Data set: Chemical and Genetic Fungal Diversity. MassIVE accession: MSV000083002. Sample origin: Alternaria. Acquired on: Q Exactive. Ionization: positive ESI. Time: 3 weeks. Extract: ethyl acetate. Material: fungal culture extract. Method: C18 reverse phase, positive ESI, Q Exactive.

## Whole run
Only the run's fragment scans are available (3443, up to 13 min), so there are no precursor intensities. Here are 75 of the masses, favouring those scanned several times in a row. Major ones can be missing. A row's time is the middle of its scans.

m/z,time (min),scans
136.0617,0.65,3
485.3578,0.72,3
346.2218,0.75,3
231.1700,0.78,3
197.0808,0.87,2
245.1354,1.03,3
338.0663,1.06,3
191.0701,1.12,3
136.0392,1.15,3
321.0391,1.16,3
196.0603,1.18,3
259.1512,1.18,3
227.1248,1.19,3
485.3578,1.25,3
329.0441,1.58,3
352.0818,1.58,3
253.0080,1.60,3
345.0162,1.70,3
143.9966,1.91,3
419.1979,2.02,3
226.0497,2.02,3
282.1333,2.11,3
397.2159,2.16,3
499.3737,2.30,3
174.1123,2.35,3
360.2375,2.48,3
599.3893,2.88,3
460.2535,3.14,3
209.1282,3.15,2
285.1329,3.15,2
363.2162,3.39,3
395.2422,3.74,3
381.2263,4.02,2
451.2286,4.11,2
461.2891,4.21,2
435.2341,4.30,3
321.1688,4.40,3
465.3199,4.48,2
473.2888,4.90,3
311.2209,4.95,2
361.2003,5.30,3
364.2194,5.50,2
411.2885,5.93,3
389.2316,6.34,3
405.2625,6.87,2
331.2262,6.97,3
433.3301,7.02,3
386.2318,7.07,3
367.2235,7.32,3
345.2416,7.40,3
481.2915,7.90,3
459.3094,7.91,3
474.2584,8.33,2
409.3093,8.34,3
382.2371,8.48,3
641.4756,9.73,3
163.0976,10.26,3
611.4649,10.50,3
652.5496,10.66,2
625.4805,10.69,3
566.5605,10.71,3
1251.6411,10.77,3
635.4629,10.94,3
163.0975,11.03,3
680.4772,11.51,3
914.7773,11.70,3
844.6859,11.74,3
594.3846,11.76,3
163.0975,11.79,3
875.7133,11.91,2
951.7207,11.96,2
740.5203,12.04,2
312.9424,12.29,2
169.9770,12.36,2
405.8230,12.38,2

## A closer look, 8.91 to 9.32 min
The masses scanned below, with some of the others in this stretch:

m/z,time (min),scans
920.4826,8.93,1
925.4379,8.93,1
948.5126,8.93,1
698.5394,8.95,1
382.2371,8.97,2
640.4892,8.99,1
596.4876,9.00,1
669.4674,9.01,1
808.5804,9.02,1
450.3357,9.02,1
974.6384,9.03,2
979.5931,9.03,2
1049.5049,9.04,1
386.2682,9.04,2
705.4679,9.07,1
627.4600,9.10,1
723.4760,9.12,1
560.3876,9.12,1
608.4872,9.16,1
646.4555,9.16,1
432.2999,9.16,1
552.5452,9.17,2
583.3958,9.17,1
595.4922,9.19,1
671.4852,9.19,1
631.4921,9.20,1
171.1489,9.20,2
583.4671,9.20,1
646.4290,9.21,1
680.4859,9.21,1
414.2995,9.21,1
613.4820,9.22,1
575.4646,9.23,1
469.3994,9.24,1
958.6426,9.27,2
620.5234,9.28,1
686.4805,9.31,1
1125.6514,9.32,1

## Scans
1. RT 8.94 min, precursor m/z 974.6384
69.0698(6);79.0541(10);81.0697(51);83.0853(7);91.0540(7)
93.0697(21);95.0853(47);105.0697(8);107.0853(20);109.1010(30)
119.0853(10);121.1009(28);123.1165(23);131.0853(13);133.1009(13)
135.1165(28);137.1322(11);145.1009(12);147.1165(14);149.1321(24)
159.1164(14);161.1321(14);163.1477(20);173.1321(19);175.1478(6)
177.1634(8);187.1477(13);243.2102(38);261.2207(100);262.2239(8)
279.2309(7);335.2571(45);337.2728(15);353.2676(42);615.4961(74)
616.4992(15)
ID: Fragments with one fitting formula: 173.1321 C13H17+, 163.1477 C12H19+, 161.1321 C12H17+, 159.1164 C12H15+, 149.1321 C11H17+, 147.1165 C11H15+, 145.1009 C11H13+, 137.1322 C10H17+, 135.1165 C10H15+, 133.1009 C10H13+, 131.0853 C10H11+, 123.1165 C9H15+, 119.0853 C9H11+, 109.1010 C8H13+, 107.0853 C8H11+, 105.0697 C8H9+, 95.0853 C7H11+, 93.0697 C7H9+, 91.0540 C7H7+, 83.0853 C6H11+, 81.0697 C6H9+, 79.0541 C6H7+, 69.0698 C5H9+. No formula scored well. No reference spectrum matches.

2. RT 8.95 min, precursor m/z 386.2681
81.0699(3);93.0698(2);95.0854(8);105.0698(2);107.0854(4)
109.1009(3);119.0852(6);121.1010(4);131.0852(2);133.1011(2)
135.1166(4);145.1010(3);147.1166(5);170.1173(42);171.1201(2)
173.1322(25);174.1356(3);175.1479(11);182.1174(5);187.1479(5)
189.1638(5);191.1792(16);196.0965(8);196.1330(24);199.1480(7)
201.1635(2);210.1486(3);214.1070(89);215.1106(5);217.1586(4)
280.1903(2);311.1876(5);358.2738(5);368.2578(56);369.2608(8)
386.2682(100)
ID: C24H36NO3+; most likely C24H35NO3 as [M+H]+. No structure assigned.
Annotated peaks:
- 95.0854: C7H11+
- 107.0854: C8H11+
- 119.0852: C9H11+
- 135.1166: C10H15+
- 147.1166: C11H15+
- 170.1173: C9H16NO2+
- 173.1322: C13H17+
- 175.1479: C13H19+
- 182.1174: C10H16NO2+
- 187.1479: C14H19+
- 189.1638: C14H21+
- 191.1792: C14H23+
- 196.0965: C10H14NO3+
- 196.1330: C11H18NO2+
- 199.1480: C15H19+
- 217.1586: C15H21O+
- 358.2738: C23H36NO2+
- 368.2578: C24H34NO2+
- 386.2682: precursor

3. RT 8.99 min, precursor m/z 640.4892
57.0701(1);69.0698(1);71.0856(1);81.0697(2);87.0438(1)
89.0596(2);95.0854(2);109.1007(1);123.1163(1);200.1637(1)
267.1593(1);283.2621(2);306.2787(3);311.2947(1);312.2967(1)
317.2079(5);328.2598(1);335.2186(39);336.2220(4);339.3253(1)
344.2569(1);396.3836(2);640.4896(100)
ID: Ion formula probably C38H67NNaO5+.
Annotated peaks:
- 81.0697: C6H9+
- 95.0854: C7H11+
- 283.2621: C18H35O2+
- 306.2787: C20H36NO+
- 317.2079: C18H30NaO3+
- 335.2186: C18H32NaO4+
- 396.3836: C25H50NO2+
- 640.4896: precursor

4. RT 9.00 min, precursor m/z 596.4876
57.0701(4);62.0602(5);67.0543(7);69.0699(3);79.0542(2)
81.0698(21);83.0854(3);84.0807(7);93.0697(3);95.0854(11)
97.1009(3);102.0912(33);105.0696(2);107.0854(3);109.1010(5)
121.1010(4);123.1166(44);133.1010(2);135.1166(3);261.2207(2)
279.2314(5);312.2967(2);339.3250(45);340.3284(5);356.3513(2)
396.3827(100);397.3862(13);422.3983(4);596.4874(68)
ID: C35H66NO6+; most likely C35H65NO6 as [M+H]+. No structure assigned.
Annotated peaks:
- 62.0602: C2H8NO+
- 67.0543: C5H7+
- 81.0698: C6H9+
- 84.0807: C5H10N+
- 95.0854: C7H11+
- 102.0912: C5H12NO+
- 109.1010: C8H13+
- 123.1166: C9H15+
- 279.2314: C18H31O2+
- 339.3250: C22H43O2+
- 396.3827: C25H50NO2+
- 422.3983: C27H52NO2+
- 596.4874: precursor
Structure candidates for C35H65NO6 [M+H]+, most likely first:
- CCCCCCCCCCCCCCCCCCCC(=O)OCCN1C(C)(C)CC(OC(=O)CCC(=O)O)CC1(C)C (in silico) 0.15
- not listed 0.85

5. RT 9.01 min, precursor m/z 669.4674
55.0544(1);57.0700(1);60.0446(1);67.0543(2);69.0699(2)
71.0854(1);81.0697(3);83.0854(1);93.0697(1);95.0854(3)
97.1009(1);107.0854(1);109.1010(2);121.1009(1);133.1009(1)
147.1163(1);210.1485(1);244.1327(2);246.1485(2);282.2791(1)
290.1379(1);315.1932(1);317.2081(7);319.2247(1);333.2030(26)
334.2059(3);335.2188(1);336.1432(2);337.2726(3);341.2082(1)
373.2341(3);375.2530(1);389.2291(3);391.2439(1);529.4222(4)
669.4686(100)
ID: Ion formula probably C39H66NaO7+.
Annotated peaks:
- 67.0543: C5H7+
- 69.0699: C5H9+
- 81.0697: C6H9+
- 93.0697: C7H9+
- 95.0854: C7H11+
- 109.1010: C8H13+
- 317.2081: C18H30NaO3+
- 319.2247: C18H32NaO3+
- 333.2030: C18H30NaO4+
- 335.2188: C18H32NaO4+
- 337.2726: C21H37O3+
- 373.2341: C21H34NaO4+
- 389.2291: C21H34NaO5+
- 529.4222: C32H58NaO4+
- 669.4686: precursor

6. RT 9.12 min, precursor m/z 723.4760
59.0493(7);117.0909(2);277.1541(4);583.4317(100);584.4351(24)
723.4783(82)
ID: Fragments with one fitting formula: 59.0493 C3H7O+. Ranked ion formulas (unconfirmed): C39H67N2O10+ 0.16; C32H72N2O13P+ 0.12. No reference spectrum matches.

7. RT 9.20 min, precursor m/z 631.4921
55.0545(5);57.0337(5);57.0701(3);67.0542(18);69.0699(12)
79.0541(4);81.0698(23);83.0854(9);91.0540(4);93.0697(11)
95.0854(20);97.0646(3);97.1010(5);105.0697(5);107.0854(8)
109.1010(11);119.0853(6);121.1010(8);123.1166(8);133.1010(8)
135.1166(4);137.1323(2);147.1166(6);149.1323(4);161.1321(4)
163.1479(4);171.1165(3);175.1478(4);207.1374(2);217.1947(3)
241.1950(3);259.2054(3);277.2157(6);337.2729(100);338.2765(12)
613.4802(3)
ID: Ion formula probably C39H67O6+.
Annotated peaks:
- 55.0545: C4H7+
- 57.0337: C3H5O+
- 67.0542: C5H7+
- 69.0699: C5H9+
- 79.0541: C6H7+
- 81.0698: C6H9+
- 83.0854: C6H11+
- 93.0697: C7H9+
- 95.0854: C7H11+
- 97.1010: C7H13+
- 105.0697: C8H9+
- 107.0854: C8H11+
- 109.1010: C8H13+
- 119.0853: C9H11+
- 123.1166: C9H15+
- 133.1010: C10H13+
- 135.1166: C10H15+
- 147.1166: C11H15+
- 149.1323: C11H17+
- 277.2157: C18H29O2+
- 337.2729: C21H37O3+

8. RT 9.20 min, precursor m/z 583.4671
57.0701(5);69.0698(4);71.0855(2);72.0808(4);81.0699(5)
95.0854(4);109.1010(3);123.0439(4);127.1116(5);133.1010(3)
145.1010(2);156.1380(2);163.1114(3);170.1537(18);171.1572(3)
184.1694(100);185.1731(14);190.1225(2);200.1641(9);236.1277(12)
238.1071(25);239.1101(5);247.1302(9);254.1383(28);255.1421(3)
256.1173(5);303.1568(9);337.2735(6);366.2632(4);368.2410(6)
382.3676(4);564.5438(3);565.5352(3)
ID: Ion formula probably C33H63N2O6+. This ion alone may not settle the call.
Annotated peaks:
- 57.0701: C4H9+
- 69.0698: C5H9+
- 81.0699: C6H9+
- 127.1116: C8H15O+
- 170.1537: C10H20NO+
- 184.1694: C11H22NO+
- 200.1641: C11H22NO2+
- 236.1277: C13H18NO3+
- 238.1071: C12H16NO4+
- 254.1383: C13H20NO4+
- 256.1173: C12H18NO5+
- 337.2735: C21H37O3+
- 382.3676: C24H48NO2+

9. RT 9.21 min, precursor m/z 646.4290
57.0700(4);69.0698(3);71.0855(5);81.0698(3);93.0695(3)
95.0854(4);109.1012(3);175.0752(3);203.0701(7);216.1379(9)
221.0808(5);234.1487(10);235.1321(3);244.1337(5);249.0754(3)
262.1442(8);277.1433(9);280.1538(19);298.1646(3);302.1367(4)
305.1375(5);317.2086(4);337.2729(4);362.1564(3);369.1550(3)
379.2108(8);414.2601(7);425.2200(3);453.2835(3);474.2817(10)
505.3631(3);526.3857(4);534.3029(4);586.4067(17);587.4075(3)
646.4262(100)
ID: C35H61NNaO8+; most likely C35H61NO8 as [M+Na]+. No structure assigned. This scan alone may not settle the call.
Annotated peaks:
- 57.0700: C4H9+
- 69.0698: C5H9+
- 71.0855: C5H11+
- 81.0698: C6H9+
- 93.0695: C7H9+
- 95.0854: C7H11+
- 109.1012: C8H13+
- 175.0752: C11H11O2+
- 203.0701: C12H11O3+
- 216.1379: C14H18NO+
- 221.0808: C12H13O4+
- 234.1487: C14H20NO2+
- 235.1321: C14H19O3+
- 244.1337: C15H18NO2+
- 249.0754: C13H13O5+
- 262.1442: C15H20NO3+
- 277.1433: C16H21O4+
- 280.1538: C15H22NO4+
- 298.1646: C15H24NO5+
- 302.1367: C15H21NNaO4+
- 305.1375: C17H21O5+
- 317.2086: C18H30NaO3+
- 337.2729: C21H37O3+
- 362.1564: C17H25NNaO6+
- 369.1550: C18H25O8+
- 379.2108: C21H31O6+
- 414.2601: C23H37NNaO4+
- 453.2835: C25H41O7+
- 474.2817: C25H41NNaO6+
- 526.3857: C31H53NNaO4+
- 534.3029: C27H45NNaO8+
- 586.4067: C33H57NNaO6+
- 646.4262: precursor

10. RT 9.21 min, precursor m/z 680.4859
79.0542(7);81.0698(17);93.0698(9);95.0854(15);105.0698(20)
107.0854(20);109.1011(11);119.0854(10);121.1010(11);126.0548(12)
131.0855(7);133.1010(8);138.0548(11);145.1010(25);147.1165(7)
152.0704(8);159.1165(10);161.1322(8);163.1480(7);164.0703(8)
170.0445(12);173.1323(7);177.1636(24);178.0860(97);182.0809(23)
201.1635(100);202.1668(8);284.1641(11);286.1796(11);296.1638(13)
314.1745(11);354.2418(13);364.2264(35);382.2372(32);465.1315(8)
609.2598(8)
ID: Fragments with one fitting formula: 173.1323 C13H17+, 170.0445 C7H8NO4+, 163.1480 C12H19+, 161.1322 C12H17+, 159.1165 C12H15+, 152.0704 C8H10NO2+, 147.1165 C11H15+, 145.1010 C11H13+, 138.0548 C7H8NO2+, 133.1010 C10H13+, 131.0855 C10H11+, 126.0548 C6H8NO2+, 119.0854 C9H11+, 109.1011 C8H13+, 107.0854 C8H11+, 105.0698 C8H9+, 95.0854 C7H11+, 93.0698 C7H9+, 81.0698 C6H9+, 79.0542 C6H7+. Ranked ion formulas (unconfirmed): C42H66NO6+ 0.15. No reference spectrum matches.

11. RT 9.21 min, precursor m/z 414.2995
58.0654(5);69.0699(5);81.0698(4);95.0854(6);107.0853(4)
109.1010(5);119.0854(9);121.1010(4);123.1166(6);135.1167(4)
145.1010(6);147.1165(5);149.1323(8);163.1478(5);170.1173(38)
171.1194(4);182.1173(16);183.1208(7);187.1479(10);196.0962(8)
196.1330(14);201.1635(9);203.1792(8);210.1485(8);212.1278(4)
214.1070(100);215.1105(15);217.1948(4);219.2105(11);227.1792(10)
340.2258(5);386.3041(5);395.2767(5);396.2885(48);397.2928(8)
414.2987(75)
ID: C26H40NO3+; most likely C26H39NO3 as [M+H]+. No structure assigned.
Annotated peaks:
- 58.0654: C3H8N+
- 69.0699: C5H9+
- 81.0698: C6H9+
- 95.0854: C7H11+
- 107.0853: C8H11+
- 109.1010: C8H13+
- 119.0854: C9H11+
- 123.1166: C9H15+
- 135.1167: C10H15+
- 145.1010: C11H13+
- 147.1165: C11H15+
- 149.1323: C11H17+
- 163.1478: C12H19+
- 170.1173: C9H16NO2+
- 182.1173: C10H16NO2+
- 187.1479: C14H19+
- 196.0962: C10H14NO3+
- 196.1330: C11H18NO2+
- 201.1635: C15H21+
- 203.1792: C15H23+
- 210.1485: C12H20NO2+
- 219.2105: C16H27+
- 227.1792: C17H23+
- 340.2258: C22H30NO2+
- 386.3041: C25H40NO2+
- 396.2885: C26H38NO2+
- 414.2987: precursor
Structure candidates for C26H39NO3 [M+H]+, most likely first:
- CC=C(C)C1C=CC2CC(C)CC(C)C2C1C(O)=C1C(=O)C(C(C)CC)N(C)C1=O 0.28
- Trichobotrysin E, CC=C(C)C1C(C)=CC2CCCC(C)C2C1C(O)=C1C(=O)C(C(C)CC)N(C)C1=O 0.17
- not listed 0.55

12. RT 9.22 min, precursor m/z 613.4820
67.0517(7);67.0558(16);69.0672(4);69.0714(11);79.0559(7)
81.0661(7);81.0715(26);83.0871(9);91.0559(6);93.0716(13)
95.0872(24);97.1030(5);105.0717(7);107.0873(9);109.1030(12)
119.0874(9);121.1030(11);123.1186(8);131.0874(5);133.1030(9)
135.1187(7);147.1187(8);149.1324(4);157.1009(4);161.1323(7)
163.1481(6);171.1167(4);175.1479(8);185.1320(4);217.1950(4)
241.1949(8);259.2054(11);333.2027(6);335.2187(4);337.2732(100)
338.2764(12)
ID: Ion formula C39H65O5+; adduct and structure open. This ion alone may not settle the call.

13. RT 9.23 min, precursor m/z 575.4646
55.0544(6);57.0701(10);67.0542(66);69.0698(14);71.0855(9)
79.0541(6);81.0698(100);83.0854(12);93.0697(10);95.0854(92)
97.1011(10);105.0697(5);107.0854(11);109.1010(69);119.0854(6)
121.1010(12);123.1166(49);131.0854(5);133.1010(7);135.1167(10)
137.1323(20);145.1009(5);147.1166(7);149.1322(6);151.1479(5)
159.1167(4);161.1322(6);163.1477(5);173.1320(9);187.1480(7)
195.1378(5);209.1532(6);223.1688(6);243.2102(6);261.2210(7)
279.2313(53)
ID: Ion formula probably C36H63O5+.
Annotated peaks:
- 55.0544: C4H7+
- 57.0701: C4H9+
- 67.0542: C5H7+
- 69.0698: C5H9+
- 71.0855: C5H11+
- 79.0541: C6H7+
- 81.0698: C6H9+
- 83.0854: C6H11+
- 93.0697: C7H9+
- 95.0854: C7H11+
- 97.1011: C7H13+
- 105.0697: C8H9+
- 107.0854: C8H11+
- 109.1010: C8H13+
- 119.0854: C9H11+
- 123.1166: C9H15+
- 131.0854: C10H11+
- 133.1010: C10H13+
- 135.1167: C10H15+
- 137.1323: C10H17+
- 145.1009: C11H13+
- 147.1166: C11H15+
- 149.1322: C11H17+
- 151.1479: C11H19+
- 159.1167: C12H15+
- 161.1322: C12H17+
- 163.1477: C12H19+
- 173.1320: C13H17+
- 187.1480: C14H19+
- 195.1378: C12H19O2+
- 209.1532: C13H21O2+
- 223.1688: C14H23O2+
- 243.2102: C18H27+
- 261.2210: C18H29O+
- 279.2313: C18H31O2+

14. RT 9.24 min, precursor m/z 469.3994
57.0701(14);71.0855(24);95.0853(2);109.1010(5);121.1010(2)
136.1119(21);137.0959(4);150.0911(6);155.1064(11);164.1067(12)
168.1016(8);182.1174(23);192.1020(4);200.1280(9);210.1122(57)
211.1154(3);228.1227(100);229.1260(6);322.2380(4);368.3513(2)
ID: Ranked ion formulas (unconfirmed): C27H53N2O4+ 0.76. Top candidate: [M+H]+ of C27H52N2O4. If C27H53N2O4+: assigned ions: 228.1227 C11H18NO4+, 210.1122 C11H16NO3+, 200.1280 C10H18NO3+, 182.1174 C10H16NO2+, 168.1016 C9H14NO2+, 164.1067 C10H14NO+, 155.1064 C9H15O2+, 150.0911 C9H12NO+, 136.1119 C9H14N+, 109.1010 C8H13+, 71.0855 C5H11+, 57.0701 C4H9+. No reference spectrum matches.

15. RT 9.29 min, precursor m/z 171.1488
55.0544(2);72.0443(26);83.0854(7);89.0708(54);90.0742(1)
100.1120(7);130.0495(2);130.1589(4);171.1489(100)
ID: Tentatively 3-Cyclohexyl-1,1-dimethylurea, CN(C)C(=O)NC1CCCCC1 (C9H18N2O, [M+H]+).
Annotated peaks:
- 72.0443: C3H6NO+
- 83.0854: C6H11+
- 89.0708: C3H9N2O+
- 100.1120: C6H14N+
- 171.1489: precursor
Structure candidates for C9H18N2O [M+H]+, most likely first:
- 3-Cyclohexyl-1,1-dimethylurea, CN(C)C(=O)NC1CCCCC1 0.52
- not listed 0.48

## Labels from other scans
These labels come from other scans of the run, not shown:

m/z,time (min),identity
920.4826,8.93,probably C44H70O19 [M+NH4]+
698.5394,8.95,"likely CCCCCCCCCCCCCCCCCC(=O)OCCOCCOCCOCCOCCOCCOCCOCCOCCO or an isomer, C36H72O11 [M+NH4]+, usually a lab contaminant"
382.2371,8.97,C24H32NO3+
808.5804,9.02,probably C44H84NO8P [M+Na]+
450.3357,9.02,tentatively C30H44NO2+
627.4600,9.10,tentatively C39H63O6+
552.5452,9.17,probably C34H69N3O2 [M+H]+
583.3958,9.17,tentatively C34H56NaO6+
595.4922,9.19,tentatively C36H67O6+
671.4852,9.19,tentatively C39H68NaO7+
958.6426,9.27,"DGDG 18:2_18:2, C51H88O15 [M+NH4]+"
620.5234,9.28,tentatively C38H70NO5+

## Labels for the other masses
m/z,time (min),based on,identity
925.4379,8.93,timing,probably [M+Na]+ of the molecule that gives 920.4826 (C44H70O19)
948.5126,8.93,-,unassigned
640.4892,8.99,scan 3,tentatively C38H67NNaO5+
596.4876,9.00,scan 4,probably C35H65NO6 [M+H]+
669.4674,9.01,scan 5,tentatively C39H66NaO7+
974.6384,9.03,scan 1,unassigned
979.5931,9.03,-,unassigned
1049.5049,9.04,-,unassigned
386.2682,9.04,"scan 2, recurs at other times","probably C24H35NO3 [M+H]+ (perhaps background, or a peak's tail)"
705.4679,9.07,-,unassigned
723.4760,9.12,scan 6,unassigned
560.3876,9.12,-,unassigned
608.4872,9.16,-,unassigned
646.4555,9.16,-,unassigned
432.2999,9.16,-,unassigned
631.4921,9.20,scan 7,tentatively C39H67O6+
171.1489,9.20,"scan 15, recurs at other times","tentatively 3-Cyclohexyl-1,1-dimethylurea, C9H18N2O [M+H]+ (perhaps background, or a peak's tail)"
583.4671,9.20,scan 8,tentatively C33H63N2O6+
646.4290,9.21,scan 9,probably C35H61NO8 [M+Na]+
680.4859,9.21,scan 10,unassigned
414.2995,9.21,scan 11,probably C26H39NO3 [M+H]+
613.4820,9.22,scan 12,probably C39H65O5+
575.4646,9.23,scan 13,tentatively C36H63O5+
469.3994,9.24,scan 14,unassigned
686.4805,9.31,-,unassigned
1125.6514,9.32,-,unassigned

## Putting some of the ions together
- At 8.93 min, 2 masses probably come from one molecule, C44H70O19: 920.4826 [M+NH4]+ and 925.4379 [M+Na]+.